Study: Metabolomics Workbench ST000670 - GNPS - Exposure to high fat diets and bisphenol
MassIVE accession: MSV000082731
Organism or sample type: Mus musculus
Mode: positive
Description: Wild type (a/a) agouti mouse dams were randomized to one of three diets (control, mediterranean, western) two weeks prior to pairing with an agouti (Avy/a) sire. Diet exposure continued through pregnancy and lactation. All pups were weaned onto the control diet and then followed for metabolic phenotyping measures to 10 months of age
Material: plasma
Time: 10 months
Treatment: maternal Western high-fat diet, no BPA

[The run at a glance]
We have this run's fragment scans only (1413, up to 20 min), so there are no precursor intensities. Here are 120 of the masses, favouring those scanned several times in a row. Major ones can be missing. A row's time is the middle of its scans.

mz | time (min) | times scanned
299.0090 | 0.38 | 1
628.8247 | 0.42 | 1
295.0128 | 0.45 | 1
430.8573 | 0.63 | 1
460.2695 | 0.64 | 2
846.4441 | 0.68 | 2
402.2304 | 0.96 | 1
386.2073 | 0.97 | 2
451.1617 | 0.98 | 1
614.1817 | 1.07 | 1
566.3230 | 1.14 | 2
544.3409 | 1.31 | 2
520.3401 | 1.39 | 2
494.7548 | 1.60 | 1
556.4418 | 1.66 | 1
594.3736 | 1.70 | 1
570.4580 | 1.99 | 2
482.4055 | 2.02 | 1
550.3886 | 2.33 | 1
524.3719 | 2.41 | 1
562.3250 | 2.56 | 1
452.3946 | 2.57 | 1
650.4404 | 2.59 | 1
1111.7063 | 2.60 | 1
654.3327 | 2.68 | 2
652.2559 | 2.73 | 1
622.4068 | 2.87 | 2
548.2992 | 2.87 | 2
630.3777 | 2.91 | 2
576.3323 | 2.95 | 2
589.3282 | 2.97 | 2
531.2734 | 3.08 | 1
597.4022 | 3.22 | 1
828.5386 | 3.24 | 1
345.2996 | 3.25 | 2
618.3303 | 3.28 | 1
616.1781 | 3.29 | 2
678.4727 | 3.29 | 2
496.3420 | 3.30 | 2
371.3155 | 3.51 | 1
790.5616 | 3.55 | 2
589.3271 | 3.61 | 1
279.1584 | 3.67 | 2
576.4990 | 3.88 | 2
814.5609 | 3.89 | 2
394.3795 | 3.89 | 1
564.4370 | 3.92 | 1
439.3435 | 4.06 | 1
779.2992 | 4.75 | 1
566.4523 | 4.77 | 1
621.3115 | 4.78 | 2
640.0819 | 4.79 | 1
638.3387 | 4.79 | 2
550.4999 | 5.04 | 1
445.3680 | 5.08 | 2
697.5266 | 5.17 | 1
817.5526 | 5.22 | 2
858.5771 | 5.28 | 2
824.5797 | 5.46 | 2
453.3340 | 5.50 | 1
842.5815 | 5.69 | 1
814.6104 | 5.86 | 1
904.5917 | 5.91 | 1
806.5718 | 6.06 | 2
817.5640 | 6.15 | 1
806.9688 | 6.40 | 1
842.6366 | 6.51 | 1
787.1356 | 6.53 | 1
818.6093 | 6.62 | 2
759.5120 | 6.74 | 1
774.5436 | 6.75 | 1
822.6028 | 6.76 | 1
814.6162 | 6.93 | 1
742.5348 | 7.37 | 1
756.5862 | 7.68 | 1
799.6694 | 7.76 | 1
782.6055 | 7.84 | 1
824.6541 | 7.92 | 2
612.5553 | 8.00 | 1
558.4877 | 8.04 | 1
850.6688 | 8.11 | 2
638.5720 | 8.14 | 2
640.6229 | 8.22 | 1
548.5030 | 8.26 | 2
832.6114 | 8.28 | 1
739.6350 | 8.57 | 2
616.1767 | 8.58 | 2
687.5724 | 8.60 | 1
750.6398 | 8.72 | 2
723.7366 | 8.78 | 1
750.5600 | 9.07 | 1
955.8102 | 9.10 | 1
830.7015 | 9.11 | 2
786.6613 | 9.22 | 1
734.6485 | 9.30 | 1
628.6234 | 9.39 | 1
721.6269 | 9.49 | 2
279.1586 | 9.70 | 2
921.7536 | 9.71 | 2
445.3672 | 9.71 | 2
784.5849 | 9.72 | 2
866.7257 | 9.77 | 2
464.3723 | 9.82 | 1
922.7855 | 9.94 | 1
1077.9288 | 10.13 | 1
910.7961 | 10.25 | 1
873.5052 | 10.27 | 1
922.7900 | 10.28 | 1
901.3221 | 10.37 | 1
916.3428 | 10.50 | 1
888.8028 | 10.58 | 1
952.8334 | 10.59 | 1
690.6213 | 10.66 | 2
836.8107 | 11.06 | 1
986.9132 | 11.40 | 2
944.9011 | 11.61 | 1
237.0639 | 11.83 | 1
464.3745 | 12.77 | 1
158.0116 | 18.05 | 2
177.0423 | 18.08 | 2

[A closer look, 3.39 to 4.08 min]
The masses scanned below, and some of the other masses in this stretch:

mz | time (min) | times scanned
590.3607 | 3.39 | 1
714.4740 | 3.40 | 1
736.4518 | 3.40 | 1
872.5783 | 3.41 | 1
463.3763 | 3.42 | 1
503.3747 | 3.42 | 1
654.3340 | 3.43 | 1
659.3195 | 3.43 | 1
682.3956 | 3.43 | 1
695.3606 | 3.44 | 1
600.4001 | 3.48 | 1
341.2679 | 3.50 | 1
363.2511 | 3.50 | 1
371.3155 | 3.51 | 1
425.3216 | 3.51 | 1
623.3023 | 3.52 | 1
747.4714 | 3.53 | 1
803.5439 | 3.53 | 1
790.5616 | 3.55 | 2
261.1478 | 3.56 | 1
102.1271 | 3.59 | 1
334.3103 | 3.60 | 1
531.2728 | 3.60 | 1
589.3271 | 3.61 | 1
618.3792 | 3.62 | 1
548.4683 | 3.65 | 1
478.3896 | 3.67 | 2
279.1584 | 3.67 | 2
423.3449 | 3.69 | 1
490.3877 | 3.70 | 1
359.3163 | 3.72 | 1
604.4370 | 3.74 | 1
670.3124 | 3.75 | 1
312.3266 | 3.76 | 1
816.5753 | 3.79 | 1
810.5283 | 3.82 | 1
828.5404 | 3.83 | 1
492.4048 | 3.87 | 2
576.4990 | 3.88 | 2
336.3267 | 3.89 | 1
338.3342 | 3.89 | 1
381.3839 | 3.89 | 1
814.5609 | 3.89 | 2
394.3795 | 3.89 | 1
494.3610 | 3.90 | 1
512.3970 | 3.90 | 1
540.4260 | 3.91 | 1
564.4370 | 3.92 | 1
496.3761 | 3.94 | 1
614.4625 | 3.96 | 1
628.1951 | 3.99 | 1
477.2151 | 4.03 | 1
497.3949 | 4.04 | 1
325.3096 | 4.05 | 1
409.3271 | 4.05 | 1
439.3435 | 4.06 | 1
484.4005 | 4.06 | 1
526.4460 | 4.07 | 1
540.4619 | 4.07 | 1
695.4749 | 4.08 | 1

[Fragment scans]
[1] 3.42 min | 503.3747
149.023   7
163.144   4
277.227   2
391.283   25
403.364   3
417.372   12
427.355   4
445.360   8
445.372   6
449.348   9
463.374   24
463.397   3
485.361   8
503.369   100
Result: Losses from the precursor: H2O to 485.361, C3H2O3 to 417.372.

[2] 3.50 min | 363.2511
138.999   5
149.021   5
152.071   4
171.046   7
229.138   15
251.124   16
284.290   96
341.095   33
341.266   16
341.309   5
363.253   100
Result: Ion formula C20H36NaO4+; adduct and structure open. This ion alone may not settle the call. Some main peaks are unassigned, so the spectrum may be mixed.

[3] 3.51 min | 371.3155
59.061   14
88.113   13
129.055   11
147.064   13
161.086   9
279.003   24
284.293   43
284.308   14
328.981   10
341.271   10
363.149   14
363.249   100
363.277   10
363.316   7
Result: Ion formula C22H43O4+; adduct and structure open. A better scan would help confirm this. Some main peaks are unassigned, so the spectrum may be mixed.

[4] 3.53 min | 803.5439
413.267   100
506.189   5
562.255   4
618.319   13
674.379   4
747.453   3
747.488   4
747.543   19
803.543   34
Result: Best ion formula, uncertain: C48H76NaO8+. A better scan would help confirm this.

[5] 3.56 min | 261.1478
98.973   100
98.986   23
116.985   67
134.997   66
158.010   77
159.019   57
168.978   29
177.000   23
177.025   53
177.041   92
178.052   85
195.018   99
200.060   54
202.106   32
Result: Best ion formula, uncertain: C16H21O3+. This ion alone may not settle the call. Some main peaks are unassigned, so the spectrum may be mixed.

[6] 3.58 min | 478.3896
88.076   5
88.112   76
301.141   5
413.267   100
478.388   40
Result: Best ion formula, uncertain: C29H52NO4+. A better scan would help confirm this.

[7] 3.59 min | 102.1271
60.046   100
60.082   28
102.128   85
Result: Likely formula C6H15N ([M+H]+, ion C6H16N+).

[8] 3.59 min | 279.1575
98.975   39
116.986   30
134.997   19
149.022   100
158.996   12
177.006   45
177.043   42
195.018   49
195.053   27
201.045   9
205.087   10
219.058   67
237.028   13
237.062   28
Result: Ion formula C16H23O4+; adduct and structure open. Possibly formed in the source. Some main peaks are unassigned, so the spectrum may be mixed.

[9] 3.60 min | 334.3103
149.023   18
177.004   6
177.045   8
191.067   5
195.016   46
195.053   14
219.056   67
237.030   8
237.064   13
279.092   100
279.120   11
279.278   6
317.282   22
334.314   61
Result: Best ion formula, uncertain: C22H40NO+. A better scan would help confirm this. Some main peaks are unassigned, so the spectrum may be mixed.

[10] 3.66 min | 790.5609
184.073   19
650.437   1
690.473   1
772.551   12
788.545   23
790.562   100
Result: Best ion formula, uncertain: C42H81NO10P+.
Annotated peaks:
  790.562 C42H81NO10P+ precursor
  772.551 C42H79NO9P+ (loss of H2O)
  690.473 C36H69NO9P+
  184.073 C5H15NO4P+

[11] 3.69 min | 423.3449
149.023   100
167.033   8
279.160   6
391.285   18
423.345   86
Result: Ion formula C24H48NaO4+; adduct and structure open. This ion alone may not settle the call.

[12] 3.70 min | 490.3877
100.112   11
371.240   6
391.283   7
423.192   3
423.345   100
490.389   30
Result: Best ion formula, uncertain: C30H52NO4+.
Annotated peaks:
  490.389 C30H52NO4+ precursor
  423.345 C26H47O4+ (loss of C4H5N)
  391.283 C24H39O4+ (loss of C6H13N)
  100.112 C6H14N+

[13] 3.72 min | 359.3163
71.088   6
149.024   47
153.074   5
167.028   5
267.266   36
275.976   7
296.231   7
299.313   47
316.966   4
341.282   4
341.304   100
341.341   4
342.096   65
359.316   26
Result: A weak lead: MG 18:0, C21H42O4, [M+H]+.

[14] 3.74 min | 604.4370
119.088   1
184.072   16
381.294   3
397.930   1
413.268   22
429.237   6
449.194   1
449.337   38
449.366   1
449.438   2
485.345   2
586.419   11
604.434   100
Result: Likely the lipid LPC 24:2 (C32H62NO7P, [M+H]+). A better scan would help confirm this.
Annotated peaks:
  604.434 C32H63NO7P+ precursor
  586.419 C32H61NO6P+ (loss of H2O)
  449.438 C30H57O2+
  449.337 C24H50O5P+
  413.268 C19H42O7P+
  184.072 C5H15NO4P+

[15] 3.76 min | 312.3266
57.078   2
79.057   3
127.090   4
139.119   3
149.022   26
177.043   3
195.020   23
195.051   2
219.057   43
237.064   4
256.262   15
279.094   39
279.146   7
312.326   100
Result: Ion formula C20H42NO+; adduct and structure open. A better scan would help confirm this.

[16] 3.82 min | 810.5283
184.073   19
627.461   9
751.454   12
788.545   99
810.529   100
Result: Best ion formula, uncertain: C42H78NNaO10P+. This ion alone may not settle the call.

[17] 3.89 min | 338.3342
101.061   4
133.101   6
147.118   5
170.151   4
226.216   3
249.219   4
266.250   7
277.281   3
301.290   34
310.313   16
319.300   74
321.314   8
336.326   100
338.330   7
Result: Best ion formula, uncertain: C22H42NO+. The selected precursor is its M+2 isotope peak.

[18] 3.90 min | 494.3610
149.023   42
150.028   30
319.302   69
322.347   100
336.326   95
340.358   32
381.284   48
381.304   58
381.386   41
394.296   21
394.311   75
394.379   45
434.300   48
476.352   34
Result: Formula candidates: C27H48N3O5+, score 0.36. Losses from the precursor: H2O to 476.352.

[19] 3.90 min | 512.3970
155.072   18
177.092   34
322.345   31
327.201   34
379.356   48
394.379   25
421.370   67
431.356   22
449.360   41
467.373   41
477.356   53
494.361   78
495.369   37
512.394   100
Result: Best ion formula, uncertain: C29H54NO6+. A better scan would help confirm this.
Annotated peaks:
  512.394 C29H54NO6+ precursor
  495.369 C29H51O6+ (loss of NH3)
  477.356 C29H49O5+ (loss of H2O + NH3)
  467.373 C28H51O5+ (loss of CH3NO)
  449.360 C28H49O4+ (loss of CH5NO2)
  421.370 C27H49O3+ (loss of C2H5NO3)
  379.356 C25H47O2+
  322.345 C22H44N+
  177.092 C11H13O2+
  155.072 C8H11O3+

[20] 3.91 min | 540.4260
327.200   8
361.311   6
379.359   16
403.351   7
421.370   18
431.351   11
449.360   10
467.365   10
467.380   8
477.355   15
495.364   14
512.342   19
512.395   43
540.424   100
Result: Losses from the precursor: C2H4 to 512.395, C2H7N to 495.364, C3H9NO2 to 449.360.

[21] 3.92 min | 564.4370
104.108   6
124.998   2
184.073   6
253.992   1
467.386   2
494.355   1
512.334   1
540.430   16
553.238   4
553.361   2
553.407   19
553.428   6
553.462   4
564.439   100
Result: Best ion formula, uncertain: C30H63NO6P+. A better scan would help confirm this.

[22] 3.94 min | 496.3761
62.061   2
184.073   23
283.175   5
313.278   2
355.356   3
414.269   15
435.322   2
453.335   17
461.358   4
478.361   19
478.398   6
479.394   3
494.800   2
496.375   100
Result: Ion formula C25H55NO6P+; adduct and structure open.
Annotated peaks:
  496.375 C25H55NO6P+ precursor
  478.361 C25H53NO5P+ (loss of H2O)
  453.335 C23H50O6P+ (loss of C2H5N)
  435.322 C23H48O5P+ (loss of C2H7NO)
  355.356 C23H47O2+
  184.073 C5H15NO4P+
  62.061 C2H8NO+

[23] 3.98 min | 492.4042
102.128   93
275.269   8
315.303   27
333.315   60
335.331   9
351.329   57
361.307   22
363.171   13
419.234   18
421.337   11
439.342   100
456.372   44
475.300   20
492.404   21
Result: Best ion formula, uncertain: C30H54NO4+. A better scan would help confirm this.
Annotated peaks:
  492.404 C30H54NO4+ precursor
  361.307 C24H41O2+
  351.329 C23H43O2+
  335.331 C23H43O+
  333.315 C23H41O+
  315.303 C23H39+
  102.128 C6H16N+

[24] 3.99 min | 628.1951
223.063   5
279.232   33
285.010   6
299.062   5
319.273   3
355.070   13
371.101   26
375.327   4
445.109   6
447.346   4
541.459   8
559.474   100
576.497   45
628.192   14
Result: Reads as siloxane background ion. A better scan would help confirm this.

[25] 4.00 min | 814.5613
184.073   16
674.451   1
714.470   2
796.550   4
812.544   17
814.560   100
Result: Best ion formula, uncertain: C44H81NO10P+.
Annotated peaks:
  814.560 C44H81NO10P+ precursor
  796.550 C44H79NO9P+ (loss of H2O)
  714.470 C38H69NO9P+
  184.073 C5H15NO4P+

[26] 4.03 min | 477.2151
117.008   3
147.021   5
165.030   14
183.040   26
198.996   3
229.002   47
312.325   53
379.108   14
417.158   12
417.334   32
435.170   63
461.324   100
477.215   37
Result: Best ion formula, uncertain: C22H39O7P2+. A better scan would help confirm this.

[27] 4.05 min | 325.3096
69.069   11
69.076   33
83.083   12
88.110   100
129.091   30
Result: Best ion formula, uncertain: C21H41O2+. This ion alone may not settle the call.

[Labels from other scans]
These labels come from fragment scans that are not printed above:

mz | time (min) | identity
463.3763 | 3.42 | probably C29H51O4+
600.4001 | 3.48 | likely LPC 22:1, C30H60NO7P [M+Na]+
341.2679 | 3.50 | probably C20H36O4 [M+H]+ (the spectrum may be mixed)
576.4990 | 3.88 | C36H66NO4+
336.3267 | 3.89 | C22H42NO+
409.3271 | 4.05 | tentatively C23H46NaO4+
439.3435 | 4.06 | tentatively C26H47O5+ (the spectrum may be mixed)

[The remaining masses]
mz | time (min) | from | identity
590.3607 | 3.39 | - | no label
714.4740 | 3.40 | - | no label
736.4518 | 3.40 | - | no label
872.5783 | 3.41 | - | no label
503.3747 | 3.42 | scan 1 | no label
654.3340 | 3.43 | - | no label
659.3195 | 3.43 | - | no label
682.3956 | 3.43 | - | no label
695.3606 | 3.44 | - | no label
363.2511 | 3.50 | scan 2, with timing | probably [M+Na]+ of the molecule that gives 341.2679 (C20H36O4)
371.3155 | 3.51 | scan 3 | probably C22H43O4+ (the spectrum may be mixed)
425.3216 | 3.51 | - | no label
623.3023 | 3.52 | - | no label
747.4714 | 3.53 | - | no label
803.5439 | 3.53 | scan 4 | tentatively C48H76NaO8+
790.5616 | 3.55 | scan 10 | tentatively C42H81NO10P+
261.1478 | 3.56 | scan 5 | tentatively C16H21O3+ (the spectrum may be mixed)
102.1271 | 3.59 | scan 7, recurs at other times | probably C6H15N [M+H]+ (perhaps background, or a peak's tail)
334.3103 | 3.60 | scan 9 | tentatively C22H40NO+ (the spectrum may be mixed)
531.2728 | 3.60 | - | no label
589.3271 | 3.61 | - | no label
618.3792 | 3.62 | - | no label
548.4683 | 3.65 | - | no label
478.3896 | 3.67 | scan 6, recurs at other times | tentatively C29H52NO4+ (perhaps background, or a peak's tail)
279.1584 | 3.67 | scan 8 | probably C16H23O4+ (the spectrum may be mixed)
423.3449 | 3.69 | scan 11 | probably C24H48NaO4+
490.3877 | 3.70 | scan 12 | tentatively C30H52NO4+
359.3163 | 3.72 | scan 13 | tentatively MG 18:0, C21H42O4 [M+H]+
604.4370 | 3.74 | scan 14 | likely LPC 24:2, C32H62NO7P [M+H]+
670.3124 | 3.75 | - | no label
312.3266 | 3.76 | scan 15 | probably C20H42NO+
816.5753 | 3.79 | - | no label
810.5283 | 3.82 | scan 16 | tentatively C42H78NNaO10P+
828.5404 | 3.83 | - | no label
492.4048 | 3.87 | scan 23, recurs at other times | tentatively C30H54NO4+ (perhaps background, or a peak's tail)
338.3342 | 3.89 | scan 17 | perhaps an isotope peak of C22H42NO+
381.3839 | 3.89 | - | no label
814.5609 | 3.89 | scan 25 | tentatively C44H81NO10P+
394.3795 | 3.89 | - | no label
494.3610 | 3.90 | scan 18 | no label
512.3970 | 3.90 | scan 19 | tentatively C29H54NO6+
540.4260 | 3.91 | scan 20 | no label
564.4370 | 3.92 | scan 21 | tentatively C30H63NO6P+
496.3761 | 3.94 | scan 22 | C25H55NO6P+
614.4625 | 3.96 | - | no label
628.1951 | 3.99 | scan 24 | probably a siloxane background ion
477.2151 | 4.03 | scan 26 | tentatively C22H39O7P2+
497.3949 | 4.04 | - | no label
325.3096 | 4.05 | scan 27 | tentatively C21H41O2+
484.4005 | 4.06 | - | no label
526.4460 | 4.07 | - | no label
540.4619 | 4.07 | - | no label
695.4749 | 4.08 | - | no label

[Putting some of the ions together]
- At 3.50 min, 2 masses probably come from one molecule, C20H36O4: 341.2679 [M+H]+ and 363.2511 [M+Na]+.